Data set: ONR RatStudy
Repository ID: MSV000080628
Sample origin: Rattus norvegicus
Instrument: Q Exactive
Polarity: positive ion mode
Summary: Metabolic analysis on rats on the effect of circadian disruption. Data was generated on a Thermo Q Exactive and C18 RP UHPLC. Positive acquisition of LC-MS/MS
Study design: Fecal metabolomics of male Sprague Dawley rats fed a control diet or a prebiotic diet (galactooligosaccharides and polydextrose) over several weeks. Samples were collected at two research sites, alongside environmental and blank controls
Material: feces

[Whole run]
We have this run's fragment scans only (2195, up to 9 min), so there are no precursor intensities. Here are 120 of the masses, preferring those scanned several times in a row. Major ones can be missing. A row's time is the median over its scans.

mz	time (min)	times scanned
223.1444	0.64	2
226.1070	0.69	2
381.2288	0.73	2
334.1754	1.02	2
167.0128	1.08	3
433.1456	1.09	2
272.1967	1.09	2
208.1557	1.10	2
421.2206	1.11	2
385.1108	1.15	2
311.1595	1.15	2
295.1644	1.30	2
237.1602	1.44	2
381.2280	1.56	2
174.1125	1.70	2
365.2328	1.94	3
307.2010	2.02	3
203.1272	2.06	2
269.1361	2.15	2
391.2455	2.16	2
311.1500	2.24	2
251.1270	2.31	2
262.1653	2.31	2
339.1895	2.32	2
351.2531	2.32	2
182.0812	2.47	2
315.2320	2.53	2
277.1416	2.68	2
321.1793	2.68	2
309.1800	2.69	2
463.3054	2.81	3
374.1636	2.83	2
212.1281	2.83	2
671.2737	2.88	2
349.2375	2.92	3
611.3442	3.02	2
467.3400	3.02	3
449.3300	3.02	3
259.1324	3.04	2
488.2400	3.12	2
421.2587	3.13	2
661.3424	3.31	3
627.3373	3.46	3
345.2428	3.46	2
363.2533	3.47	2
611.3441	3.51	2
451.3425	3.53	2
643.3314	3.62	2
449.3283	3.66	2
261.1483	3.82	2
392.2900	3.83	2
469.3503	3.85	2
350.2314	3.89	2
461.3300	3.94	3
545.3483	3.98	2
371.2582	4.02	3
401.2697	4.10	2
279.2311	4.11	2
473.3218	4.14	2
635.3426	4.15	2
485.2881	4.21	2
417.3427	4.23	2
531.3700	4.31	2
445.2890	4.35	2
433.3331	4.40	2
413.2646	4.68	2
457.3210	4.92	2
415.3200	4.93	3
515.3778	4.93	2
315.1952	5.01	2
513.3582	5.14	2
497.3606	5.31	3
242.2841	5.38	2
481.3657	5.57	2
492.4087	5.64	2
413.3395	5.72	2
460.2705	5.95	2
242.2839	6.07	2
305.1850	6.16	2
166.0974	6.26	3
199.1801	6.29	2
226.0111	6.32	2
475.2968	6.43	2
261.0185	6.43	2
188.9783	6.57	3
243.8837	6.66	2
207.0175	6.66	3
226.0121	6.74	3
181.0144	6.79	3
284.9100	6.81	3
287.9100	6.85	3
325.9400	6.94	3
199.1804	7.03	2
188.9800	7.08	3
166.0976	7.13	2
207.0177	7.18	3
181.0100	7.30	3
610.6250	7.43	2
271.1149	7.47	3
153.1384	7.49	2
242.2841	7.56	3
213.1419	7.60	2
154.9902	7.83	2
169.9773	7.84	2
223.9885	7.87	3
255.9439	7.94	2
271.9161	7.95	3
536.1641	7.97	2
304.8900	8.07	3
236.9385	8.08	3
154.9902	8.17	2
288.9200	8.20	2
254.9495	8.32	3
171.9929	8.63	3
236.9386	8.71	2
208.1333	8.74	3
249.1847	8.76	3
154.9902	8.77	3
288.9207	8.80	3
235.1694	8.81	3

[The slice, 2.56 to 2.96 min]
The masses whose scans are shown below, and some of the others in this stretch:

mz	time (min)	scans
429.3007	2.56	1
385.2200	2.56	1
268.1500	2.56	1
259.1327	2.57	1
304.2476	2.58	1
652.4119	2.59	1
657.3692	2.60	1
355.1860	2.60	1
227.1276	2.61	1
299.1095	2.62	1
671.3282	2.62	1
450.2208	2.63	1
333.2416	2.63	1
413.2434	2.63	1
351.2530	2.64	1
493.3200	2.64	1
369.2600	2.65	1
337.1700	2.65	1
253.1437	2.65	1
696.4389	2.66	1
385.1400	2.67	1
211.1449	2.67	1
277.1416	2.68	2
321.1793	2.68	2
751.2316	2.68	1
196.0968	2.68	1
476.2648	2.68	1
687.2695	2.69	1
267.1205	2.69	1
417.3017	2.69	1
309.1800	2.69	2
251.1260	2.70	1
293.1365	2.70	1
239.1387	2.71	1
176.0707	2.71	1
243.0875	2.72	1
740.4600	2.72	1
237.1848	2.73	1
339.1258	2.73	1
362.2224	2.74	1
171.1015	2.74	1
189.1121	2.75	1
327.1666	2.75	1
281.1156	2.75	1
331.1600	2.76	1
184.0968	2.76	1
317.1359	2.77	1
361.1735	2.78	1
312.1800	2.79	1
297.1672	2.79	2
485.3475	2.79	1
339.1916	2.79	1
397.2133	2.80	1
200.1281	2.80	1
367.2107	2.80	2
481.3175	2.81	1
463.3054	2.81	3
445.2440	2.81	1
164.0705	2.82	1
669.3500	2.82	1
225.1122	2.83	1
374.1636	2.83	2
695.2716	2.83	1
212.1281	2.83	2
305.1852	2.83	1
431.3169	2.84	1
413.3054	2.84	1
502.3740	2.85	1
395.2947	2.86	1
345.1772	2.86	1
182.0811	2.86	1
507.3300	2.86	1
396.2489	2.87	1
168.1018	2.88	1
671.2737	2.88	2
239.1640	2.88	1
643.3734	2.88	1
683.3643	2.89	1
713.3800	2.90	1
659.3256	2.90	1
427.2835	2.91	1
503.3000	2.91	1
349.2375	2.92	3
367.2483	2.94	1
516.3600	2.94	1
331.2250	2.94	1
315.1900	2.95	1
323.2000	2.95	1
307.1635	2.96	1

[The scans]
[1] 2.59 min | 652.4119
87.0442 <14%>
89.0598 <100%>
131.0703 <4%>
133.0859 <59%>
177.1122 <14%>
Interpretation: Level 3: C28H58O15 | [M+NH4]+ | HO-PEG14-OH or isomer | OCCOCCOCCOCCOCCOCCOCCOCCOCCOCCOCCOCCOCCOCCO.
Annotated peaks: m/z 177.1122 C8H17O4+ | m/z 133.0859 C6H13O3+ | m/z 131.0703 C6H11O3+ | m/z 89.0598 C4H9O2+ | m/z 87.0442 C4H7O2+

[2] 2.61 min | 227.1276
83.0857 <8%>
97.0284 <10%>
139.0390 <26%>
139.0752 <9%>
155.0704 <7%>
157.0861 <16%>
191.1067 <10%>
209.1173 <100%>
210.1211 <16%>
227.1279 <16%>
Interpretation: C12H19O4+; most likely C12H18O4 as [M+H]+. No structure assigned. Estimated probability 0.92.
Annotated peaks: m/z 227.1279 C12H19O4+ (precursor) | m/z 209.1173 C12H17O3+ | m/z 191.1067 C12H15O2+ | m/z 157.0861 C8H13O3+ | m/z 155.0704 C8H11O3+ | m/z 139.0752 C8H11O2+ | m/z 139.0390 C7H7O3+ | m/z 97.0284 C5H5O2+ | m/z 83.0857 C6H11+
Ranked candidates for C12H18O4 [M+H]+: 3-(1-hydroxybutylidene)-6-propyloxane-2,4-dione, CCCC(O)=C1C(=O)CC(CCC)OC1=O: 6% | Pesthetoxin, CCCCCCC1OC(=O)C(C(C)=O)=C1O: 4% | not listed: 90%

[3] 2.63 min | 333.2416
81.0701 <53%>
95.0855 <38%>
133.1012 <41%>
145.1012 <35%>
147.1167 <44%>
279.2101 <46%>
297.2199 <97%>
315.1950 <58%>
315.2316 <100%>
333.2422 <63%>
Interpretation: The ion is C21H33O3+. Estimated probability 1.00.
Annotated peaks: m/z 333.2422 C21H33O3+ (precursor) | m/z 315.2316 C21H31O2+ | m/z 297.2199 C21H29O+ | m/z 279.2101 C21H27+ | m/z 147.1167 C11H15+ | m/z 145.1012 C11H13+ | m/z 133.1012 C10H13+ | m/z 95.0855 C7H11+ | m/z 81.0701 C6H9+

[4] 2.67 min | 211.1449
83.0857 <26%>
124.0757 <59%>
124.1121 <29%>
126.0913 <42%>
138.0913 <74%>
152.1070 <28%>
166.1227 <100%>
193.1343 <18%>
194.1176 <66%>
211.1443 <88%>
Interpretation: The ion is C11H19N2O2+. Estimated probability 0.98.
Annotated peaks: m/z 211.1443 C11H19N2O2+ (precursor) | m/z 194.1176 C11H16NO2+ | m/z 193.1343 C11H17N2O+ | m/z 166.1227 C10H16NO+ | m/z 152.1070 C9H14NO+ | m/z 138.0913 C8H12NO+ | m/z 126.0913 C7H12NO+ | m/z 124.1121 C8H14N+ | m/z 124.0757 C7H10NO+ | m/z 83.0857 C6H11+

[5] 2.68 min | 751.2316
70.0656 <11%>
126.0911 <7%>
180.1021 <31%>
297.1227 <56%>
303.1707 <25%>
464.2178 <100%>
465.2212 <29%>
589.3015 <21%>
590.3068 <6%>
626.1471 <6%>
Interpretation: By mass alone: 70.0656 C4H8N+.

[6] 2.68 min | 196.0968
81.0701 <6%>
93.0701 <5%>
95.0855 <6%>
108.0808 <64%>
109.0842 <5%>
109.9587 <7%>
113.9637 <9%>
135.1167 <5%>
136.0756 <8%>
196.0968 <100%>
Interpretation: C10H14NO3+; most likely C10H13NO3 as [M+H]+. No structure assigned. Estimated probability 0.94.
Annotated peaks: m/z 196.0968 C10H14NO3+ (precursor) | m/z 136.0756 C8H10NO+ | m/z 108.0808 C7H10N+ | m/z 95.0855 C7H11+ | m/z 93.0701 C7H9+ | m/z 81.0701 C6H9+

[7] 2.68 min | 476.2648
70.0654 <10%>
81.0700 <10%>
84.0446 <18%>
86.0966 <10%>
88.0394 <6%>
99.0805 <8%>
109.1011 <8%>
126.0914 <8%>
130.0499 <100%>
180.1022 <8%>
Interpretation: By mass alone: 130.0499 C5H8NO3+, 109.1011 C8H13+, 88.0394 C3H6NO2+, 86.0966 C5H12N+, 84.0446 C4H6NO+, 81.0700 C6H9+, 70.0654 C4H8N+. Tentative formulas, best first: C26H38NO7+, score 0.49.

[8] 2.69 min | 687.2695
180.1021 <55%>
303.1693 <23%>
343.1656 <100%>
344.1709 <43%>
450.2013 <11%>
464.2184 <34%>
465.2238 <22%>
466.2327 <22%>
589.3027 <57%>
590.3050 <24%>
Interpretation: Ion formula probably C33H43N4O10S+. Estimated probability 0.54.
Annotated peaks: m/z 589.3027 C33H41N4O6+ | m/z 450.2013 C25H28N3O5+ | m/z 303.1693 C17H23N2O3+ | m/z 180.1021 C10H14NO2+

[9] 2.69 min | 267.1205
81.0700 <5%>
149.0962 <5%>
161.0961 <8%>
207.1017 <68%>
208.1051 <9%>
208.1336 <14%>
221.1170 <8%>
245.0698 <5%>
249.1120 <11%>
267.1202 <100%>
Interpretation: Ion formula probably C12H20NaO5+. A better scan would help confirm this. Estimated probability 0.79.
Annotated peaks: m/z 267.1202 C12H20NaO5+ (precursor) | m/z 207.1017 C12H15O3+ | m/z 161.0961 C11H13O+ | m/z 149.0962 C10H13O+ | m/z 81.0700 C6H9+

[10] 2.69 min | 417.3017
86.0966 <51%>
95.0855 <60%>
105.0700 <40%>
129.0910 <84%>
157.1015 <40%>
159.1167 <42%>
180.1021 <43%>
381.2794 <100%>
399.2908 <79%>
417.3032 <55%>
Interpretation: Losses from the precursor: H2O to 399.2908, 2 H2O to 381.2794. By mass alone: 159.1167 C12H15+, 157.1015 C12H13+, 105.0700 C8H9+, 95.0855 C7H11+, 86.0966 C5H12N+.

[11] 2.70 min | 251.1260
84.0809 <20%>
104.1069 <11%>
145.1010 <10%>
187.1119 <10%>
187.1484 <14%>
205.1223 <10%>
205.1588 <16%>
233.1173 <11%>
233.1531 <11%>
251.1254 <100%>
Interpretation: By mass alone: 145.1010 C11H13+, 104.1069 C5H14NO+, 84.0809 C5H10N+.

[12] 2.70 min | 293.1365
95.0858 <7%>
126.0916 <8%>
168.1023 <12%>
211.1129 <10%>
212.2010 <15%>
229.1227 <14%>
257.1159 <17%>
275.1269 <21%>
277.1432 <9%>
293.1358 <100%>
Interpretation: Losses from the precursor: H2O to 275.1269, 2 H2O to 257.1159. By mass alone: 95.0858 C7H11+.

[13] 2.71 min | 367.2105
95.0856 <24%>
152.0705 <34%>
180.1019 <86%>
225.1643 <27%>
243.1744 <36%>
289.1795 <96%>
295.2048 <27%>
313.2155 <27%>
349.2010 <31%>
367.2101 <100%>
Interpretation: The ion is C20H31O6+. A better scan would help confirm this. Estimated probability 0.97.
Annotated peaks: m/z 367.2101 C20H31O6+ (precursor) | m/z 349.2010 C20H29O5+ | m/z 289.1795 C18H25O3+ | m/z 243.1744 C17H23O+ | m/z 225.1643 C17H21+ | m/z 95.0856 C7H11+

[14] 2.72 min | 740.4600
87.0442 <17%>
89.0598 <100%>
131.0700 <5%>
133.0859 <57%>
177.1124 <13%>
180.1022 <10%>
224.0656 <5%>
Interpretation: Likely HO-PEG16-OH, OCCOCCOCCOCCOCCOCCOCCOCCOCCOCCOCCOCCOCCOCCOCCOCCO (C32H66O17, [M+NH4]+). Estimated probability 0.83. Likely class: Organooxygen compounds.
Annotated peaks: m/z 180.1022 C10H14NO2+ | m/z 177.1124 C8H17O4+ | m/z 133.0859 C6H13O3+ | m/z 131.0700 C6H11O3+ | m/z 89.0598 C4H9O2+ | m/z 87.0442 C4H7O2+
Ranked candidates for C32H66O17 [M+NH4]+: HO-PEG16-OH, OCCOCCOCCOCCOCCOCCOCCOCCOCCOCCOCCOCCOCCOCCOCCOCCO: 83% | not listed: 17%

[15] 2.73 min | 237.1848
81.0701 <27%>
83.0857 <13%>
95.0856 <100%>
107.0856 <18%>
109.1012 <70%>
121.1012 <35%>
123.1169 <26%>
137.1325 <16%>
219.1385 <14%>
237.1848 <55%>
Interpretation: The ion is C15H25O2+. Estimated probability 1.00.
Annotated peaks: m/z 237.1848 C15H25O2+ (precursor) | m/z 137.1325 C10H17+ | m/z 123.1169 C9H15+ | m/z 109.1012 C8H13+ | m/z 107.0856 C8H11+ | m/z 95.0856 C7H11+ | m/z 83.0857 C6H11+ | m/z 81.0701 C6H9+

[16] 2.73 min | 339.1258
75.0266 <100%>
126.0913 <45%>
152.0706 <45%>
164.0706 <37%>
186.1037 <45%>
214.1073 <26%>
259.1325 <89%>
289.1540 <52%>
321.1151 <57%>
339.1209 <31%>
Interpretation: Losses from the precursor: H2O to 321.1151.

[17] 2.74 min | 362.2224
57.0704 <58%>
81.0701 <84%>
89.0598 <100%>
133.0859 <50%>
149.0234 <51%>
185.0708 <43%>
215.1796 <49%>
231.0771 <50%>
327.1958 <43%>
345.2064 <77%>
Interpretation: By mass alone: 89.0598 C4H9O2+, 81.0701 C6H9+, 57.0704 C4H9+.

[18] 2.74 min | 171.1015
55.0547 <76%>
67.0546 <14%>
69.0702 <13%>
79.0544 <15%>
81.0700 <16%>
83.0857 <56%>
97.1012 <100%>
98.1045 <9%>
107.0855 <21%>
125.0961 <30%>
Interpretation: The ion is C9H15O3+. Estimated probability 1.00. Likely class: Lactones.
Annotated peaks: m/z 125.0961 C8H13O+ | m/z 107.0855 C8H11+ | m/z 97.1012 C7H13+ | m/z 83.0857 C6H11+ | m/z 81.0700 C6H9+ | m/z 79.0544 C6H7+ | m/z 69.0702 C5H9+ | m/z 67.0546 C5H7+ | m/z 55.0547 C4H7+

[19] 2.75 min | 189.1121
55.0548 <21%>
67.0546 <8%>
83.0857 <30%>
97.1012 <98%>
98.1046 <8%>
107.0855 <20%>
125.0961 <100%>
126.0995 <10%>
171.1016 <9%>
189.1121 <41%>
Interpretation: Level 2: Azelaic acid | C9H16O4 | [M+H]+ | O=C(O)CCCCCCCC(=O)O.
Annotated peaks: m/z 189.1121 C9H17O4+ (precursor) | m/z 171.1016 C9H15O3+ | m/z 125.0961 C8H13O+ | m/z 107.0855 C8H11+ | m/z 97.1012 C7H13+ | m/z 83.0857 C6H11+ | m/z 67.0546 C5H7+ | m/z 55.0548 C4H7+

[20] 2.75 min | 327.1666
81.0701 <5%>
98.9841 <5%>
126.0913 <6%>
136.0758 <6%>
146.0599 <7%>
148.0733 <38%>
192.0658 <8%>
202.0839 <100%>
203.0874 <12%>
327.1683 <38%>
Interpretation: Ion formula probably C17H24N2NaO3+. Estimated probability 0.61.
Annotated peaks: m/z 327.1683 C17H24N2NaO3+ (precursor) | m/z 202.0839 C10H13NNaO2+ | m/z 192.0658 C10H10NO3+ | m/z 148.0733 C7H11NNaO+ | m/z 146.0599 C9H8NO+ | m/z 136.0758 C8H10NO+ | m/z 126.0913 C7H12NO+ | m/z 81.0701 C6H9+

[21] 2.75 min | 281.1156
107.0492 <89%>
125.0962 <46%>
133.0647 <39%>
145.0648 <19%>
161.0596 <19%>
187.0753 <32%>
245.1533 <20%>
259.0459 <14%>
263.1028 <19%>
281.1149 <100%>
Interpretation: Tentative formulas, best first: C18H17O3+, score 0.54; C13H18ClN4O+, score 0.09. If C18H17O3+: peaks explained: 187.0753 C12H11O2+, 161.0596 C10H9O2+, 145.0648 C10H9O+, 133.0647 C9H9O+, 107.0492 C7H7O+.

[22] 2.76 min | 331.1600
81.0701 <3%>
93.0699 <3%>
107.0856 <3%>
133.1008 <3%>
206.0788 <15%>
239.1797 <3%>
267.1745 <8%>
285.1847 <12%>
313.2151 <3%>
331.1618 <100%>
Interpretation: By mass alone: 107.0856 C8H11+, 93.0699 C7H9+, 81.0701 C6H9+.

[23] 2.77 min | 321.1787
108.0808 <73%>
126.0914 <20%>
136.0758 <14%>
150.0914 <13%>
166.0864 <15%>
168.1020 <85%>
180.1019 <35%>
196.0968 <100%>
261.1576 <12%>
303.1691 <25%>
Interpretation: Ion formula probably C17H25N2O4+. Estimated probability 0.78.
Annotated peaks: m/z 303.1691 C17H23N2O3+ | m/z 196.0968 C10H14NO3+ | m/z 180.1019 C10H14NO2+ | m/z 168.1020 C9H14NO2+ | m/z 166.0864 C9H12NO2+ | m/z 150.0914 C9H12NO+ | m/z 136.0758 C8H10NO+ | m/z 126.0914 C7H12NO+ | m/z 108.0808 C7H10N+

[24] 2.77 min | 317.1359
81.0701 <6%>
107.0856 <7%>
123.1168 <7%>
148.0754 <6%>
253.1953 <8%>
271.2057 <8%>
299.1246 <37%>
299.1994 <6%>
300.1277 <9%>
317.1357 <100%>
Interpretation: Losses from the precursor: H2O to 299.1246. By mass alone: 123.1168 C9H15+, 107.0856 C8H11+, 81.0701 C6H9+. Tentative formulas, best first: C13H21N2O7+, score 0.15.

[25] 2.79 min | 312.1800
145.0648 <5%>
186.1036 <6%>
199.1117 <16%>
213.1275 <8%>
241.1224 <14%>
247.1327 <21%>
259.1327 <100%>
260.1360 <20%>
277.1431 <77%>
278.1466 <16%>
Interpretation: Ion formula probably C16H26NO5+. Estimated probability 0.54.
Annotated peaks: m/z 277.1431 C16H21O4+ | m/z 259.1327 C16H19O3+ | m/z 247.1327 C15H19O3+ | m/z 241.1224 C16H17O2+ | m/z 213.1275 C15H17O+ | m/z 199.1117 C14H15O+ | m/z 145.0648 C10H9O+

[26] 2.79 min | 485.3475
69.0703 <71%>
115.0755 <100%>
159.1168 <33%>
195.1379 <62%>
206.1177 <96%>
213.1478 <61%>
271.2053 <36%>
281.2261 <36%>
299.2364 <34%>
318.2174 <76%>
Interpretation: By mass alone: 159.1168 C12H15+, 69.0703 C5H9+.

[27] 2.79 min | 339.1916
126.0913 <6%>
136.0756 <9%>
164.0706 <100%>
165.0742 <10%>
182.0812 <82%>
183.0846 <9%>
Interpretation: Ion formula probably C20H28NaO3+. Another ion of the same compound would help confirm this. Much of the strong signal is not assigned to this ion.

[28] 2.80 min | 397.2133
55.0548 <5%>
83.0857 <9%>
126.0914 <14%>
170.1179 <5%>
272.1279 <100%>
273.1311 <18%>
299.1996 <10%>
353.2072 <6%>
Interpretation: Ion formula probably C23H29N2O4+. Estimated probability 0.67.
Annotated peaks: m/z 299.1996 C20H27O2+ | m/z 272.1279 C16H18NO3+ | m/z 170.1179 C9H16NO2+ | m/z 126.0914 C7H12NO+ | m/z 83.0857 C6H11+ | m/z 55.0548 C4H7+

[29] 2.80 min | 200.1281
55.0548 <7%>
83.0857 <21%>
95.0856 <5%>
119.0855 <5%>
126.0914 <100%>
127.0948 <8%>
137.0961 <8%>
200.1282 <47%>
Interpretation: C10H18NO3+; most likely C10H17NO3 as [M+H]+. No structure assigned. Estimated probability 0.95.
Annotated peaks: m/z 200.1282 C10H18NO3+ (precursor) | m/z 137.0961 C9H13O+ | m/z 126.0914 C7H12NO+ | m/z 119.0855 C9H11+ | m/z 95.0856 C7H11+ | m/z 83.0857 C6H11+ | m/z 55.0548 C4H7+

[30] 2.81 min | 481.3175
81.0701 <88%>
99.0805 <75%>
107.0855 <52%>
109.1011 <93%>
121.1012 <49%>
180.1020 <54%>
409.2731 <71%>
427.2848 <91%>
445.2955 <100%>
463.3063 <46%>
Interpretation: Losses from the precursor: H2O to 463.3063, 2 H2O to 445.2955, 3 H2O to 427.2848. By mass alone: 109.1011 C8H13+, 107.0855 C8H11+, 81.0701 C6H9+. Tentative formulas, best first: C28H41N4O3+, score 0.25.

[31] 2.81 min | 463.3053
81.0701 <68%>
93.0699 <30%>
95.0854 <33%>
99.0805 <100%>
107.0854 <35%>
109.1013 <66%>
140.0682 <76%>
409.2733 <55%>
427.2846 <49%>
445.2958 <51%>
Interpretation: Losses from the precursor: H2O to 445.2958, 2 H2O to 427.2846, 3 H2O to 409.2733. By mass alone: 109.1013 C8H13+, 107.0854 C8H11+, 95.0854 C7H11+, 93.0699 C7H9+, 81.0701 C6H9+. Tentative formulas, best first: C28H39N4O2+, score 0.19.

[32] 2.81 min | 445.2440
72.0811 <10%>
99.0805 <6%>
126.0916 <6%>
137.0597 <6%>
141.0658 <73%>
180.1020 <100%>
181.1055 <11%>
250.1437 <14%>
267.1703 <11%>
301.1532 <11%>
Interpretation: By mass alone: 72.0811 C4H10N+. Tentative formulas, best first: C23H33N4O5+, score 0.13.

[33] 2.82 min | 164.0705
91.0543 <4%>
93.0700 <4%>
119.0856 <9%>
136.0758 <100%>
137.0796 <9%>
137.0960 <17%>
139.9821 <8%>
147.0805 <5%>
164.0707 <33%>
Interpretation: The ion is C9H10NO2+. Estimated probability 0.95.
Annotated peaks: m/z 164.0707 C9H10NO2+ (precursor) | m/z 136.0758 C8H10NO+ | m/z 93.0700 C7H9+ | m/z 91.0543 C7H7+

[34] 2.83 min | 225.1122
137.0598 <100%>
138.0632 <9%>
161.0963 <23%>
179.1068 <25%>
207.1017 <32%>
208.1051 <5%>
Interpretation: C12H17O4+; most likely C12H16O4 as [M+H]+. No structure assigned. Estimated probability 0.97.
Annotated peaks: m/z 207.1017 C12H15O3+ | m/z 179.1068 C11H15O2+ | m/z 161.0963 C11H13O+ | m/z 137.0598 C8H9O2+

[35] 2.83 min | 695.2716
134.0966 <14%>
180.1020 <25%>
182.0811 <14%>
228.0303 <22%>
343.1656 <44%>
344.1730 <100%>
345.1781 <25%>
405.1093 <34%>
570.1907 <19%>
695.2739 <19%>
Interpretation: Ion formula probably C37H43O13+. Another ion of the same compound would help confirm this. Much of the strong signal is not assigned to this ion.

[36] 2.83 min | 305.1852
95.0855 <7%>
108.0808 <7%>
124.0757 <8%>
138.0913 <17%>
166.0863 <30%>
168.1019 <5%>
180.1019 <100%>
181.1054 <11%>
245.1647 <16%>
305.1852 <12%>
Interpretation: The ion is C17H25N2O3+. Estimated probability 0.98.
Annotated peaks: m/z 305.1852 C17H25N2O3+ (precursor) | m/z 245.1647 C15H21N2O+ | m/z 180.1019 C10H14NO2+ | m/z 168.1019 C9H14NO2+ | m/z 166.0863 C9H12NO2+ | m/z 138.0913 C8H12NO+ | m/z 124.0757 C7H10NO+ | m/z 108.0808 C7H10N+ | m/z 95.0855 C7H11+

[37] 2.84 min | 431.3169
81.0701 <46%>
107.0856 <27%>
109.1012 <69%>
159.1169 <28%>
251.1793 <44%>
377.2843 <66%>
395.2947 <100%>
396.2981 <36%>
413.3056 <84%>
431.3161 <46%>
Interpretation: The ion is C27H43O4+. Estimated probability 1.00.
Annotated peaks: m/z 431.3161 C27H43O4+ (precursor) | m/z 413.3056 C27H41O3+ | m/z 395.2947 C27H39O2+ | m/z 377.2843 C27H37O+ | m/z 159.1169 C12H15+ | m/z 109.1012 C8H13+ | m/z 107.0856 C8H11+ | m/z 81.0701 C6H9+

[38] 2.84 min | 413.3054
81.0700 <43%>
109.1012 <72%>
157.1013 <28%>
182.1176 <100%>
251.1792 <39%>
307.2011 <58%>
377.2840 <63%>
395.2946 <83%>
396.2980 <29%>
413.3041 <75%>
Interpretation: C27H41O3+; most likely C27H44O5 as [M+H-2H2O]+. No structure assigned. Estimated probability 0.75.
Annotated peaks: m/z 413.3041 C27H41O3+ (precursor) | m/z 395.2946 C27H39O2+ | m/z 377.2840 C27H37O+ | m/z 251.1792 C19H23+ | m/z 157.1013 C12H13+ | m/z 109.1012 C8H13+ | m/z 81.0700 C6H9+

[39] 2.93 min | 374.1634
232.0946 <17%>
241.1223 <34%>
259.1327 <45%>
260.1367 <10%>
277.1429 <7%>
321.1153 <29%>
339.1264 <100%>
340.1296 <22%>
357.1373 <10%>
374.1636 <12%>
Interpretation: C17H28NO6S+; most likely C17H24O6S as [M+NH4]+. No structure assigned. Estimated probability 0.96.
Annotated peaks: m/z 374.1636 C17H28NO6S+ (precursor) | m/z 357.1373 C17H25O6S+ | m/z 339.1264 C17H23O5S+ | m/z 321.1153 C17H21O4S+ | m/z 277.1429 C16H21O4+ | m/z 259.1327 C16H19O3+ | m/z 241.1223 C16H17O2+

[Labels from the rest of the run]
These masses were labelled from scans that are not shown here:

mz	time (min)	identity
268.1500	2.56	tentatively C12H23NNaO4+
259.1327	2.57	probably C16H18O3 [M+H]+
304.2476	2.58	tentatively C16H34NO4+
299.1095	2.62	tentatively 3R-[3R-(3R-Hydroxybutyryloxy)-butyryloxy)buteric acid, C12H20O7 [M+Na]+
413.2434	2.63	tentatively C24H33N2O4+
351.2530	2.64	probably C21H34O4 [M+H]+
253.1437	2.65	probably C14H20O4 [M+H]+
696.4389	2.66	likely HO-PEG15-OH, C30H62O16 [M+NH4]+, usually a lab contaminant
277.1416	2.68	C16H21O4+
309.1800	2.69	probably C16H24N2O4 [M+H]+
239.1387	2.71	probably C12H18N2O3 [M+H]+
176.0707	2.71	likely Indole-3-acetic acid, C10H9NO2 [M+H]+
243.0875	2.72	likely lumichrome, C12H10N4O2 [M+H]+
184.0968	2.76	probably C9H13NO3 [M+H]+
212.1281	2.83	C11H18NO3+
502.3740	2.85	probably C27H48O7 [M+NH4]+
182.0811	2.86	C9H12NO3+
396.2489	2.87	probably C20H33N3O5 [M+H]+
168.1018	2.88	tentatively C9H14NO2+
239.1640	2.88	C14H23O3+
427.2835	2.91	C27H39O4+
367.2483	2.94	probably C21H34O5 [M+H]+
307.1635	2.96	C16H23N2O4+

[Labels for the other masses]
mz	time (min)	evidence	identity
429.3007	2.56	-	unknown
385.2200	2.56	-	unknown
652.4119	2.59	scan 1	tentatively HO-PEG14-OH or an isomer, C28H58O15 [M+NH4]+, usually a lab contaminant
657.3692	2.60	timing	probably [M+Na]+ of the molecule that gives 652.4119 (tentatively HO-PEG14-OH or an isomer), usually a lab contaminant
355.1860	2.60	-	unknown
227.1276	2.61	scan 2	probably C12H18O4 [M+H]+
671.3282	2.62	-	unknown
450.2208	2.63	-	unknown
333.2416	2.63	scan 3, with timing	probably [M+H-H2O]+ of the molecule that gives 351.2530 (C21H34O4)
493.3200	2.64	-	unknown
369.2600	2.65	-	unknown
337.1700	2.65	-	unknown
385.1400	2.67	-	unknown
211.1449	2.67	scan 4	C11H19N2O2+
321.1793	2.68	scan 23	tentatively C17H25N2O4+
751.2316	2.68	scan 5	unknown
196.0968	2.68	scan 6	probably C10H13NO3 [M+H]+
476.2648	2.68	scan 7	unknown
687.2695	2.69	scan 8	tentatively C33H43N4O10S+
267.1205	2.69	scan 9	tentatively C12H20NaO5+
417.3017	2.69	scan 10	unknown
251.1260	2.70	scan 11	unknown
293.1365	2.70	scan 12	unknown
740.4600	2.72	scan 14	likely HO-PEG16-OH, C32H66O17 [M+NH4]+, usually a lab contaminant
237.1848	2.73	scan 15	C15H25O2+
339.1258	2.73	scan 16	unknown
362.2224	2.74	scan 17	unknown
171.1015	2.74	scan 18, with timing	probably [M+H-H2O]+ of the molecule that gives 189.1121 (putatively Azelaic acid)
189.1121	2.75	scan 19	putatively Azelaic acid, C9H16O4 [M+H]+
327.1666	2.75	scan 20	tentatively C17H24N2NaO3+
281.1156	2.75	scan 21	unknown
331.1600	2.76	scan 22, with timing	probably [M+Na]+ of the molecule that gives 309.1800 (C16H24N2O4)
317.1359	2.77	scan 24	unknown
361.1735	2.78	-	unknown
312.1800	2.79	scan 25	tentatively C16H26NO5+
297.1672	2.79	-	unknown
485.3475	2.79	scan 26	unknown
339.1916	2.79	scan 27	tentatively C20H28NaO3+ (the spectrum may be mixed)
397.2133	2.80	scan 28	tentatively C23H29N2O4+
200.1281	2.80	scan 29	probably C10H17NO3 [M+H]+
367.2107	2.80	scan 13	probably C20H31O6+
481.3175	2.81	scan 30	unknown
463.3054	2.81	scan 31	unknown
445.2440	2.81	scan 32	unknown
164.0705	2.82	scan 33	C9H10NO2+
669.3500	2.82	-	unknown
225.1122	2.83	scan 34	probably C12H16O4 [M+H]+
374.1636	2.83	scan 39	probably C17H24O6S [M+NH4]+
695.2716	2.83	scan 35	tentatively C37H43O13+ (the spectrum may be mixed)
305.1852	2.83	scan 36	C17H25N2O3+
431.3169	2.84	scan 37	C27H43O4+
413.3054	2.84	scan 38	probably C27H44O5 [M+H-2H2O]+
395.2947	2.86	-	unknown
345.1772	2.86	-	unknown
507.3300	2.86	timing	probably [M+Na]+ of the molecule that gives 502.3740 (C27H48O7)
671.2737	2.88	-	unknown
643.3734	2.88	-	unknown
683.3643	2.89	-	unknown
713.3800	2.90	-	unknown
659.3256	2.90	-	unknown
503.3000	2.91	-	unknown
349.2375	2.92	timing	probably [M+H-H2O]+ of the molecule that gives 367.2483 (C21H34O5)
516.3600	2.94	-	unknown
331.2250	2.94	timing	probably [M+H-2H2O]+ of the molecule that gives 367.2483 (C21H34O5)
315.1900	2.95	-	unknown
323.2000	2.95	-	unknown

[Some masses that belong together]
- At 2.59 min, 2 masses probably come from one molecule, tentatively HO-PEG14-OH or an isomer (C28H58O15), usually a lab contaminant: 652.4119 [M+NH4]+ and 657.3692 [M+Na]+.
- At 2.64 min, 2 masses probably come from one molecule, C21H34O4: 351.2530 [M+H]+ and 333.2416 [M+H-H2O]+.
- At 2.69 min, 2 masses probably come from one molecule, C16H24N2O4: 309.1800 [M+H]+ and 331.1600 [M+Na]+.
- At 2.75 min, 2 masses probably come from one molecule, putatively Azelaic acid (C9H16O4): 189.1121 [M+H]+ and 171.1015 [M+H-H2O]+.
- At 2.85 min, 2 masses probably come from one molecule, C27H48O7: 502.3740 [M+NH4]+ and 507.3300 [M+Na]+.
- At 2.94 min, 3 masses probably come from one molecule, C21H34O5: 367.2483 [M+H]+, 349.2375 [M+H-H2O]+ and 331.2250 [M+H-2H2O]+.